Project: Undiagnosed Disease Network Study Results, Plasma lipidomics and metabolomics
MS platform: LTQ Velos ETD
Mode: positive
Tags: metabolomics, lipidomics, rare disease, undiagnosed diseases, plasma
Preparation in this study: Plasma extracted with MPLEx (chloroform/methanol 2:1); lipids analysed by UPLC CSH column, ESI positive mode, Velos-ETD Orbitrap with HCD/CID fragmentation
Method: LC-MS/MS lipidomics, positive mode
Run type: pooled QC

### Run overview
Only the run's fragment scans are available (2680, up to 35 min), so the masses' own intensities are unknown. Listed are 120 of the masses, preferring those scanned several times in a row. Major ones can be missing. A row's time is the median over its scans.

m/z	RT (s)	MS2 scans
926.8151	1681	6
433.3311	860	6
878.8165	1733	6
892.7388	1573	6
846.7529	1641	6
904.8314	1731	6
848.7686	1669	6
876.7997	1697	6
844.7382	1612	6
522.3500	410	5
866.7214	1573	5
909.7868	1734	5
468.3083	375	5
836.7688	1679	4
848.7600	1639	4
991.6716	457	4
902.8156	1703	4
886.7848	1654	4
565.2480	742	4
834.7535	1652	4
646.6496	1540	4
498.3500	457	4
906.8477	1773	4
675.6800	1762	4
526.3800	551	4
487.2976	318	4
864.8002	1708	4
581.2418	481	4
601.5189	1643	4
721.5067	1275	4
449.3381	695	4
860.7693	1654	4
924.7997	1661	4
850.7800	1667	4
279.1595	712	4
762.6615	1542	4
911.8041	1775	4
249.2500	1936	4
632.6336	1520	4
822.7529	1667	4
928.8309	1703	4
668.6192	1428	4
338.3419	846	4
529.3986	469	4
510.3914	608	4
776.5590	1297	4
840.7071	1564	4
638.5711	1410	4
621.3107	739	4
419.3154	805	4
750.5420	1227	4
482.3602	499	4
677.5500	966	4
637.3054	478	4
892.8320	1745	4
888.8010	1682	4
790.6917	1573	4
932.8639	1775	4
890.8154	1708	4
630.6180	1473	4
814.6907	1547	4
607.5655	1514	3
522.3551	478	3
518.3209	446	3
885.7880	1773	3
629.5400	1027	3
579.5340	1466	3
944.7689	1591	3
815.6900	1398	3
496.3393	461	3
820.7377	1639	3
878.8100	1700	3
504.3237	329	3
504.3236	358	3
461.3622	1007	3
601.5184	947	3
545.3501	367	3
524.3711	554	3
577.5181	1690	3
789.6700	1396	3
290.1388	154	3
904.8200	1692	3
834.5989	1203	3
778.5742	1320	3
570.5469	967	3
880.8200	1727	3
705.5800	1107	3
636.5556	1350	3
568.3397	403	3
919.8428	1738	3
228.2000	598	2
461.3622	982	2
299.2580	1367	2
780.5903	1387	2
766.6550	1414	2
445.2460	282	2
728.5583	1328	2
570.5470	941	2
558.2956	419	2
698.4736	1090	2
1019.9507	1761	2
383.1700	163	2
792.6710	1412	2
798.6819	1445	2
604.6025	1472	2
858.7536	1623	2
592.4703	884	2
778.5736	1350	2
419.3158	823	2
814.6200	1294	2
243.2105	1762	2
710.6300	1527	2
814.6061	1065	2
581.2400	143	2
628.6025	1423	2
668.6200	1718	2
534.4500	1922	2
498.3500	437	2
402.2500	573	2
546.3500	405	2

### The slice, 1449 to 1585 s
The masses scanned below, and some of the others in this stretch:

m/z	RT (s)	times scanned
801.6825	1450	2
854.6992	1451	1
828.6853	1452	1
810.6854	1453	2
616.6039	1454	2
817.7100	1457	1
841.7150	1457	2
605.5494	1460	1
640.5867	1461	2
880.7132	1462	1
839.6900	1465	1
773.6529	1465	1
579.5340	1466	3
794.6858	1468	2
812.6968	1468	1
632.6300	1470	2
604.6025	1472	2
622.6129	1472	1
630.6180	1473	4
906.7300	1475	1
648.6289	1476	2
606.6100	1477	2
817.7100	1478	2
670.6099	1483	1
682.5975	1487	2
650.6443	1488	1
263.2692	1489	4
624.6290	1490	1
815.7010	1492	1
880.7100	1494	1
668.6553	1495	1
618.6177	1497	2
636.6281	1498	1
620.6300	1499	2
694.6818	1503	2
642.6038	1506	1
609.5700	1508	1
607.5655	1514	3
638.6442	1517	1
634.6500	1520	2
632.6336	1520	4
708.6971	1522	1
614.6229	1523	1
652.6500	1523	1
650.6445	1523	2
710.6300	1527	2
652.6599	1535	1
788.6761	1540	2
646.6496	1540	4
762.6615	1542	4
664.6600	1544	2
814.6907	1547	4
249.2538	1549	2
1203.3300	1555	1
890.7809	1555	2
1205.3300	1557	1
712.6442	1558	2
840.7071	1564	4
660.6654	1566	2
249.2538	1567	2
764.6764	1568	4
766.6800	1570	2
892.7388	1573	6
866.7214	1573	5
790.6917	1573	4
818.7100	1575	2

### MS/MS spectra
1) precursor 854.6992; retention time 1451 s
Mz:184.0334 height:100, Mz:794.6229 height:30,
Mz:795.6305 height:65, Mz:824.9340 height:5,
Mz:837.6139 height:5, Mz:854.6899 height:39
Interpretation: Best ion formula, uncertain: C50H97NO7P+. This scan alone may not settle the call.

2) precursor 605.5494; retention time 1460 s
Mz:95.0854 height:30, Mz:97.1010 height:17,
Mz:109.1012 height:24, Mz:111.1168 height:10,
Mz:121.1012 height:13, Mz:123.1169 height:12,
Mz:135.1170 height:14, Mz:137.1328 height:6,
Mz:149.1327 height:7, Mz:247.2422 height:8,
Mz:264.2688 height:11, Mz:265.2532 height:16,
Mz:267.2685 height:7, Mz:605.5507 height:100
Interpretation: Composition C39H73O4+; not identified further. Likely class: Glycerolipids.
Peak assignments:
- 95.0854 C7H11+
- 97.1010 C7H13+
- 109.1012 C8H13+
- 111.1168 C8H15+
- 121.1012 C9H13+
- 123.1169 C9H15+
- 135.1170 C10H15+
- 137.1328 C10H17+
- 149.1327 C11H17+
- 247.2422 C18H31+
- 265.2532 C18H33O+
- 267.2685 C18H35O+
- 605.5507 precursor

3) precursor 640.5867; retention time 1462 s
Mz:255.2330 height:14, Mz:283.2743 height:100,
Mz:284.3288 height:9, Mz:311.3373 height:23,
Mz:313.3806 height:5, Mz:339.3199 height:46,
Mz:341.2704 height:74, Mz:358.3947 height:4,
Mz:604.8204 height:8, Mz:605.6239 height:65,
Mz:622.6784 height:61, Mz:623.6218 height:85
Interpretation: Best ion formula, uncertain: C39H78NO5+. This scan alone may not settle the call. Much of the strong signal is not assigned to this ion.

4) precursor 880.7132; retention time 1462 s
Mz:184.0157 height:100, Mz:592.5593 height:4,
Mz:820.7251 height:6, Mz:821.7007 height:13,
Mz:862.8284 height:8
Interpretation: Probably PC O-44:4, C52H98NO7P, as [M+H]+. This scan alone may not settle the call.
Peak assignments:
- 184.0157 C7H7NO3P+
- 821.7007 C50H96NO5P+•

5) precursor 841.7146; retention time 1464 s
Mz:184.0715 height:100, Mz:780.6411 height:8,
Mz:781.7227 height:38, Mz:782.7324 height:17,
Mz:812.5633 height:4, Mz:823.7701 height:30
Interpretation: Composition C49H98N2O6P+; not identified further. This scan alone may not settle the call.

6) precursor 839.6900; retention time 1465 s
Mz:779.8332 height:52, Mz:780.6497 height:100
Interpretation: Best ion formula, uncertain: C47H95N2NaO6P+. The selected precursor is its M+2 isotope peak.

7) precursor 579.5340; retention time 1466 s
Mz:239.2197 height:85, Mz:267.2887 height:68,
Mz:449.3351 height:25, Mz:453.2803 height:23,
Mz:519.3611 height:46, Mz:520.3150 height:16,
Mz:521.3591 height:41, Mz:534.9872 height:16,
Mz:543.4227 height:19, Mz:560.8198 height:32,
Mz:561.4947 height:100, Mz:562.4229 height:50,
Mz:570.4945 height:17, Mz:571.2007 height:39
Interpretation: Composition C37H71O4+; not identified further. This scan alone may not settle the call.

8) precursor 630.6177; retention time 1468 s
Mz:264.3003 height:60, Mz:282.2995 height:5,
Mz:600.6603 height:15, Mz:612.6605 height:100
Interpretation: Composition C42H80NO2+; not identified further. This scan alone may not settle the call. Much of the strong signal is not assigned to this ion.

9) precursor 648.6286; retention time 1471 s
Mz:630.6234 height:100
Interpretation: Best ion formula, uncertain: C42H82NO3+.

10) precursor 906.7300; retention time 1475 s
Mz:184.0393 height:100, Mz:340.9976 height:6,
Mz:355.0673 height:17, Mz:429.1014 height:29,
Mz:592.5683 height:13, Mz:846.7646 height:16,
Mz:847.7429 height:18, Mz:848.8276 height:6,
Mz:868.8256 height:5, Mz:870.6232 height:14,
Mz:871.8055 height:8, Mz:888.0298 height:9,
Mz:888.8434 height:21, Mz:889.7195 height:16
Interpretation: Best ion formula, uncertain: C54H101NO7P+. This scan alone may not settle the call.

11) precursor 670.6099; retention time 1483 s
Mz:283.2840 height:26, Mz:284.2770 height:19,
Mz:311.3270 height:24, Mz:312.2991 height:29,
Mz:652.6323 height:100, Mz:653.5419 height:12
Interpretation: Composition C42H81NNaO3+; not identified further. This ion alone may not settle the call.

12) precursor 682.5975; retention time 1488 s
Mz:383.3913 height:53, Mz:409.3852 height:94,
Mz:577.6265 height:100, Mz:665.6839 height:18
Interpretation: Composition C41H80NO6+; not identified further. This scan alone may not settle the call.

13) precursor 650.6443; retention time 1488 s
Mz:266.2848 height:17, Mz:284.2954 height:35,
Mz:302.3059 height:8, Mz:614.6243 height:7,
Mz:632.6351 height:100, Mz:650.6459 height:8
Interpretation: Tentatively the lipid Cer 42:1;O2 (C42H83NO3, [M+H]+).
Peak assignments:
- 266.2848 C18H36N+
- 284.2954 C18H38NO+
- 302.3059 C18H40NO2+
- 614.6243 C42H80NO+
- 632.6351 C42H82NO2+
- 650.6459 precursor

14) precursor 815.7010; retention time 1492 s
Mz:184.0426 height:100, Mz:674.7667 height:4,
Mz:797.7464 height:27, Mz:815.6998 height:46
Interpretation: Best ion formula, uncertain: C47H96N2O6P+. This scan alone may not settle the call.

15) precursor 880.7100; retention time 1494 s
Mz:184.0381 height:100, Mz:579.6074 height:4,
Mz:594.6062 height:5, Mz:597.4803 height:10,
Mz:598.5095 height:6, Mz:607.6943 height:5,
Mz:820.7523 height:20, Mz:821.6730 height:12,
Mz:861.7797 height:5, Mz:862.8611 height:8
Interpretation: Best ion formula, uncertain: C52H99NO7P+. This scan alone may not settle the call.

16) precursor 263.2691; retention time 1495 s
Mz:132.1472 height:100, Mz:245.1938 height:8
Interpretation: Best ion formula, uncertain: C14H35N2O2+. This scan alone may not settle the call. Much of the strong signal is not assigned to this ion.

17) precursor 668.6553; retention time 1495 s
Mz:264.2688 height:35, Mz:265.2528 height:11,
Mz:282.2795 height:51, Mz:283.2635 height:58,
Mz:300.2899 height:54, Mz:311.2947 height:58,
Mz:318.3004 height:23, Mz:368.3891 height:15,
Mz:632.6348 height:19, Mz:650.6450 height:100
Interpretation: Probably Cer 42:0;O3, C42H85NO4, as [M+H]+.
Peak assignments:
- 264.2688 C18H34N+
- 265.2528 C18H33O+
- 282.2795 C18H36NO+
- 283.2635 C18H35O2+
- 300.2899 C18H38NO2+
- 311.2947 C20H39O2+
- 318.3004 C18H40NO3+
- 368.3891 C24H50NO+
- 632.6348 C42H82NO2+
- 650.6450 C42H84NO3+

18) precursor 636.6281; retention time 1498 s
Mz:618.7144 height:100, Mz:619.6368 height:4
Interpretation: Composition C41H82NO3+; not identified further. This scan alone may not settle the call. Much of the strong signal is not assigned to this ion.

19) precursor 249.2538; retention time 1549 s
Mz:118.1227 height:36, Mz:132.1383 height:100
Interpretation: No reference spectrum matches. No confident formula. By mass alone: 132.1383 C7H18NO+, 118.1227 C6H16NO+.

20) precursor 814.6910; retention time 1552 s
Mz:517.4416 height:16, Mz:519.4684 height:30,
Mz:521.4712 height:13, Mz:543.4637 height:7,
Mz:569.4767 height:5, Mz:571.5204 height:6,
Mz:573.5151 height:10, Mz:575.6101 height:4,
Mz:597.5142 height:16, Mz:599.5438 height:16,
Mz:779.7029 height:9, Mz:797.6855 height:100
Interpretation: Best ion formula, uncertain: C51H92NO6+.

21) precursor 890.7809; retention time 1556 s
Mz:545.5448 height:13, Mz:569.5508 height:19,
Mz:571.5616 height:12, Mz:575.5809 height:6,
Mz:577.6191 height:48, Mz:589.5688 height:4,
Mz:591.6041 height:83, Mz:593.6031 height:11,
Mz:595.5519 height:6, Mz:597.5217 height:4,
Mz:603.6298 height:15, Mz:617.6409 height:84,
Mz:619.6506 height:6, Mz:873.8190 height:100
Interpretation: Best ion formula, uncertain: C55H104NO7+. This scan alone may not settle the call.

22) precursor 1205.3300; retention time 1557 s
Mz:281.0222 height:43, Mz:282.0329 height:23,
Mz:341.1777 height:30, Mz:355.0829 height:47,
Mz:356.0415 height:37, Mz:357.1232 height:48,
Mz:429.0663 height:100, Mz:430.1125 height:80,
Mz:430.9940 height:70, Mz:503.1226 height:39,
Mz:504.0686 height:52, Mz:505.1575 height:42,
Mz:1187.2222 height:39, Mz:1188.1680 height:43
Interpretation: Likely siloxane background ion. This scan alone may not settle the call.

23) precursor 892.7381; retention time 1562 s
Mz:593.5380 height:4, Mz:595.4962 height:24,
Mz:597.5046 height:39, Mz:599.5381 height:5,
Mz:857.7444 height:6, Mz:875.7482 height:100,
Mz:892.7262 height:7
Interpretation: Best ion formula, uncertain: C57H98NO6+. This scan alone may not settle the call. Much of the strong signal is not assigned to this ion.

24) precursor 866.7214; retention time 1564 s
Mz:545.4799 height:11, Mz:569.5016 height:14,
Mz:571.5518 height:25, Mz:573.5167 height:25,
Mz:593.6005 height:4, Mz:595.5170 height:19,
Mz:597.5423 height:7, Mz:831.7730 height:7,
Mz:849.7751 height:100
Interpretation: Best ion formula, uncertain: C55H96NO6+. Much of the strong signal is not assigned to this ion.

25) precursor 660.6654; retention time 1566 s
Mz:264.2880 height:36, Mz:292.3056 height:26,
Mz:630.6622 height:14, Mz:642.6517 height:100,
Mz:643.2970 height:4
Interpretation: Composition C44H86NO2+; not identified further. This scan alone may not settle the call.

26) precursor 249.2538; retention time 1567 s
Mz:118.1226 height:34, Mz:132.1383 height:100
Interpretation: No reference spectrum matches. No confident formula. By mass alone: 132.1383 C7H18NO+, 118.1226 C6H16NO+.

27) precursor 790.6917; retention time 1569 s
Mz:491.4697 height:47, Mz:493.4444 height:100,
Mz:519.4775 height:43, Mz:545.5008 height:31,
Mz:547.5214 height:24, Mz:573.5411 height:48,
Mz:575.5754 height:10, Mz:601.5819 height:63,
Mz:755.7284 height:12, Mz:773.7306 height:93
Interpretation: Composition C49H92NO6+; not identified further. This scan alone may not settle the call.

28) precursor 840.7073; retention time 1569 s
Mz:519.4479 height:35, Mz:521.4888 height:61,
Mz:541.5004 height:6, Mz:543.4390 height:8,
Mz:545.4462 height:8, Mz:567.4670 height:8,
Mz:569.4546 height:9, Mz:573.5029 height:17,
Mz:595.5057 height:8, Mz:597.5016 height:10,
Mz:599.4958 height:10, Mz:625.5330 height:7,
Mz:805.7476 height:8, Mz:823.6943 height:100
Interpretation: Best ion formula, uncertain: C53H94NO6+.

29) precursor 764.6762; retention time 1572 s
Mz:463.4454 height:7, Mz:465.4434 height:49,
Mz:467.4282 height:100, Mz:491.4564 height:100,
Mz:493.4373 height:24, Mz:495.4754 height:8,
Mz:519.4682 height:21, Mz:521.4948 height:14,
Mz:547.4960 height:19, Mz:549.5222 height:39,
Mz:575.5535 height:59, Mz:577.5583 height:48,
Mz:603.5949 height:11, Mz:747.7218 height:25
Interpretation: Composition C47H90NO6+; not identified further. This scan alone may not settle the call.

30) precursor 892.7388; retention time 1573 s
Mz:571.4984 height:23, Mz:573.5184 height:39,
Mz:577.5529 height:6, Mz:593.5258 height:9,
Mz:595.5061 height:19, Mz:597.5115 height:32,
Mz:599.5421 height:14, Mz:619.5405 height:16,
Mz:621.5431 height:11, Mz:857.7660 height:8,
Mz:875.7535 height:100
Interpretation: Best ion formula, uncertain: C57H98NO6+.

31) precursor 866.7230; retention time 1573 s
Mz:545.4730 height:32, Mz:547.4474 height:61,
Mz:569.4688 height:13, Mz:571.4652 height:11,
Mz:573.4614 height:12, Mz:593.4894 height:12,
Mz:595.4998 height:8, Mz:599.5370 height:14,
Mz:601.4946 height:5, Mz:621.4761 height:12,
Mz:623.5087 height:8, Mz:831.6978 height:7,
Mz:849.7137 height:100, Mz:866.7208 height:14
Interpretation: Best ion formula, uncertain: C55H96NO6+.

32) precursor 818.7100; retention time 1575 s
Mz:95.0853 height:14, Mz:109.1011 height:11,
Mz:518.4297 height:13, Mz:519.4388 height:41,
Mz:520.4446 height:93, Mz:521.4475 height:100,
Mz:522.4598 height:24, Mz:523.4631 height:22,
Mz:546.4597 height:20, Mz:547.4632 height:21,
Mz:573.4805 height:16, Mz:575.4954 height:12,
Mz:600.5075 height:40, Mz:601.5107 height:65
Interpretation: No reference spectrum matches. No confident formula. By mass alone: 109.1011 C8H13+, 95.0853 C7H11+.

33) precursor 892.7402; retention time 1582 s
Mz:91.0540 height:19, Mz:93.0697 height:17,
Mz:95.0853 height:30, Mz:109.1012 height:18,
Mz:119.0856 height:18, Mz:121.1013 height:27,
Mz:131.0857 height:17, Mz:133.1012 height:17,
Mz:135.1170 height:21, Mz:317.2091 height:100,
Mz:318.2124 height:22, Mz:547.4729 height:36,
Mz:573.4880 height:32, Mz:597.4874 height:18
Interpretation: Composition C57H98NO6+; not identified further. Likely class: Glycerolipids.
Peak assignments:
- 91.0540 C7H7+
- 93.0697 C7H9+
- 95.0853 C7H11+
- 109.1012 C8H13+
- 119.0856 C9H11+
- 121.1013 C9H13+
- 131.0857 C10H11+
- 133.1012 C10H13+
- 135.1170 C10H15+
- 547.4729 C35H63O4+
- 573.4880 C37H65O4+
- 597.4874 C39H65O4+

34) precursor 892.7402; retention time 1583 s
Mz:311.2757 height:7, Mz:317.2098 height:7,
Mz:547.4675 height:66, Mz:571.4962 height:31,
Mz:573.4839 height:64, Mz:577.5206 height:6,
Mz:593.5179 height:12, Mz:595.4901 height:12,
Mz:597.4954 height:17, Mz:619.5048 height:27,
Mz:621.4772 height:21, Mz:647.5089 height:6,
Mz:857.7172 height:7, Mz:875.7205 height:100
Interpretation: Composition C57H98NO6+; not identified further.

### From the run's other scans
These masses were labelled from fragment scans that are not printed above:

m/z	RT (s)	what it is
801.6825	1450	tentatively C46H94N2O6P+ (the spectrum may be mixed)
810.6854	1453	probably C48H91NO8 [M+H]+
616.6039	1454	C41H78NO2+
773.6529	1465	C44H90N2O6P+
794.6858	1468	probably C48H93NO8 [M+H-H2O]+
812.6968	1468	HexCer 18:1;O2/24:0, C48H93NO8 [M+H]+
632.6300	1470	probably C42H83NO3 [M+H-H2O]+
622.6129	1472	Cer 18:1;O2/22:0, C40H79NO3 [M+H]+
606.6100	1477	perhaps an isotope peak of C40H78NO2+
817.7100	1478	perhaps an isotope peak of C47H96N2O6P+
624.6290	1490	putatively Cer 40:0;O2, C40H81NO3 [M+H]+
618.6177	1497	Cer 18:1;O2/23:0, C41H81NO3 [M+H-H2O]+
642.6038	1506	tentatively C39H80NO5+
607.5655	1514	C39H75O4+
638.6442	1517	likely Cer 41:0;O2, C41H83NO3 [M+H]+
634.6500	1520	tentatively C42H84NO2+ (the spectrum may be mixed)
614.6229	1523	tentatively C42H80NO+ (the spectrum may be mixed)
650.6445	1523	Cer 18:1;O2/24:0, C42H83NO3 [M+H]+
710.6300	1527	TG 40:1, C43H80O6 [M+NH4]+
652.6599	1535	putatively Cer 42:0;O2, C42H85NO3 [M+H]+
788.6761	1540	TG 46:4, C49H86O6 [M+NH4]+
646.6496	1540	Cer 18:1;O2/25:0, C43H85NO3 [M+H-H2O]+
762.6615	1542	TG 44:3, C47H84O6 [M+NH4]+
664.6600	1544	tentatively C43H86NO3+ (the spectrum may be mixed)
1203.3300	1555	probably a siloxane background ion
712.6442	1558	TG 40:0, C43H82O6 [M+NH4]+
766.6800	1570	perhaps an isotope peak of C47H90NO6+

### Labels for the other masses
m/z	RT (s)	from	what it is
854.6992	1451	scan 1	tentatively C50H97NO7P+
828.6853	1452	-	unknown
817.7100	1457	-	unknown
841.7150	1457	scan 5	probably C49H98N2O6P+
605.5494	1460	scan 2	C39H73O4+
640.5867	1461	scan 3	tentatively C39H78NO5+ (the spectrum may be mixed)
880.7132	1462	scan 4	likely PC O-44:4, C52H98NO7P [M+H]+
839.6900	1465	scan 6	perhaps an isotope peak of C47H95N2NaO6P+
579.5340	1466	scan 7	probably C37H71O4+
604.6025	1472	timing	probably [M+H-H2O]+ of the molecule that gives 622.6129 (Cer 18:1;O2/22:0)
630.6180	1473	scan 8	probably C42H80NO2+ (the spectrum may be mixed)
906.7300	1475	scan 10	tentatively C54H101NO7P+
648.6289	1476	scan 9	tentatively C42H82NO3+
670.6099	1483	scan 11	probably C42H81NNaO3+
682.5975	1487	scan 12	probably C41H80NO6+
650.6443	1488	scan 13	tentatively Cer 42:1;O2, C42H83NO3 [M+H]+
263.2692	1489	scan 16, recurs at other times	tentatively C14H35N2O2+ (the spectrum may be mixed) (perhaps background, or a peak's tail)
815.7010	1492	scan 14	tentatively C47H96N2O6P+
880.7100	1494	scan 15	tentatively C52H99NO7P+
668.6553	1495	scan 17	likely Cer 42:0;O3, C42H85NO4 [M+H]+
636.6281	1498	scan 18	probably C41H82NO3+ (the spectrum may be mixed)
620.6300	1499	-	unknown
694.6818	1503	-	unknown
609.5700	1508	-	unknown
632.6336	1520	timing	probably [M+H-H2O]+ of the molecule that gives 650.6445 (Cer 18:1;O2/24:0)
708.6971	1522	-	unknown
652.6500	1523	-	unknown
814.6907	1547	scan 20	tentatively C51H92NO6+
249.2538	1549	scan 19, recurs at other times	unknown (perhaps background, or a peak's tail)
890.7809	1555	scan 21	tentatively C55H104NO7+
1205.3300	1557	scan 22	probably a siloxane background ion
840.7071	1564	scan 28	tentatively C53H94NO6+
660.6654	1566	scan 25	probably C44H86NO2+
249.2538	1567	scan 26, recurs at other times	unknown (perhaps background, or a peak's tail)
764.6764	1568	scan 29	probably C47H90NO6+
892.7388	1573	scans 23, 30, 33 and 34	tentatively C57H98NO6+ (the spectrum may be mixed)
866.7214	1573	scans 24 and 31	tentatively C55H96NO6+ (the spectrum may be mixed)
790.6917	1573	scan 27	probably C49H92NO6+
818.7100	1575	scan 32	unknown

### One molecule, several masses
- At 1472 s, 2 masses probably come from one molecule, Cer 18:1;O2/22:0 (C40H79NO3): 622.6129 [M+H]+ and 604.6025 [M+H-H2O]+.
- At 1523 s, 2 masses probably come from one molecule, Cer 18:1;O2/24:0 (C42H83NO3): 650.6445 [M+H]+ and 632.6336 [M+H-H2O]+.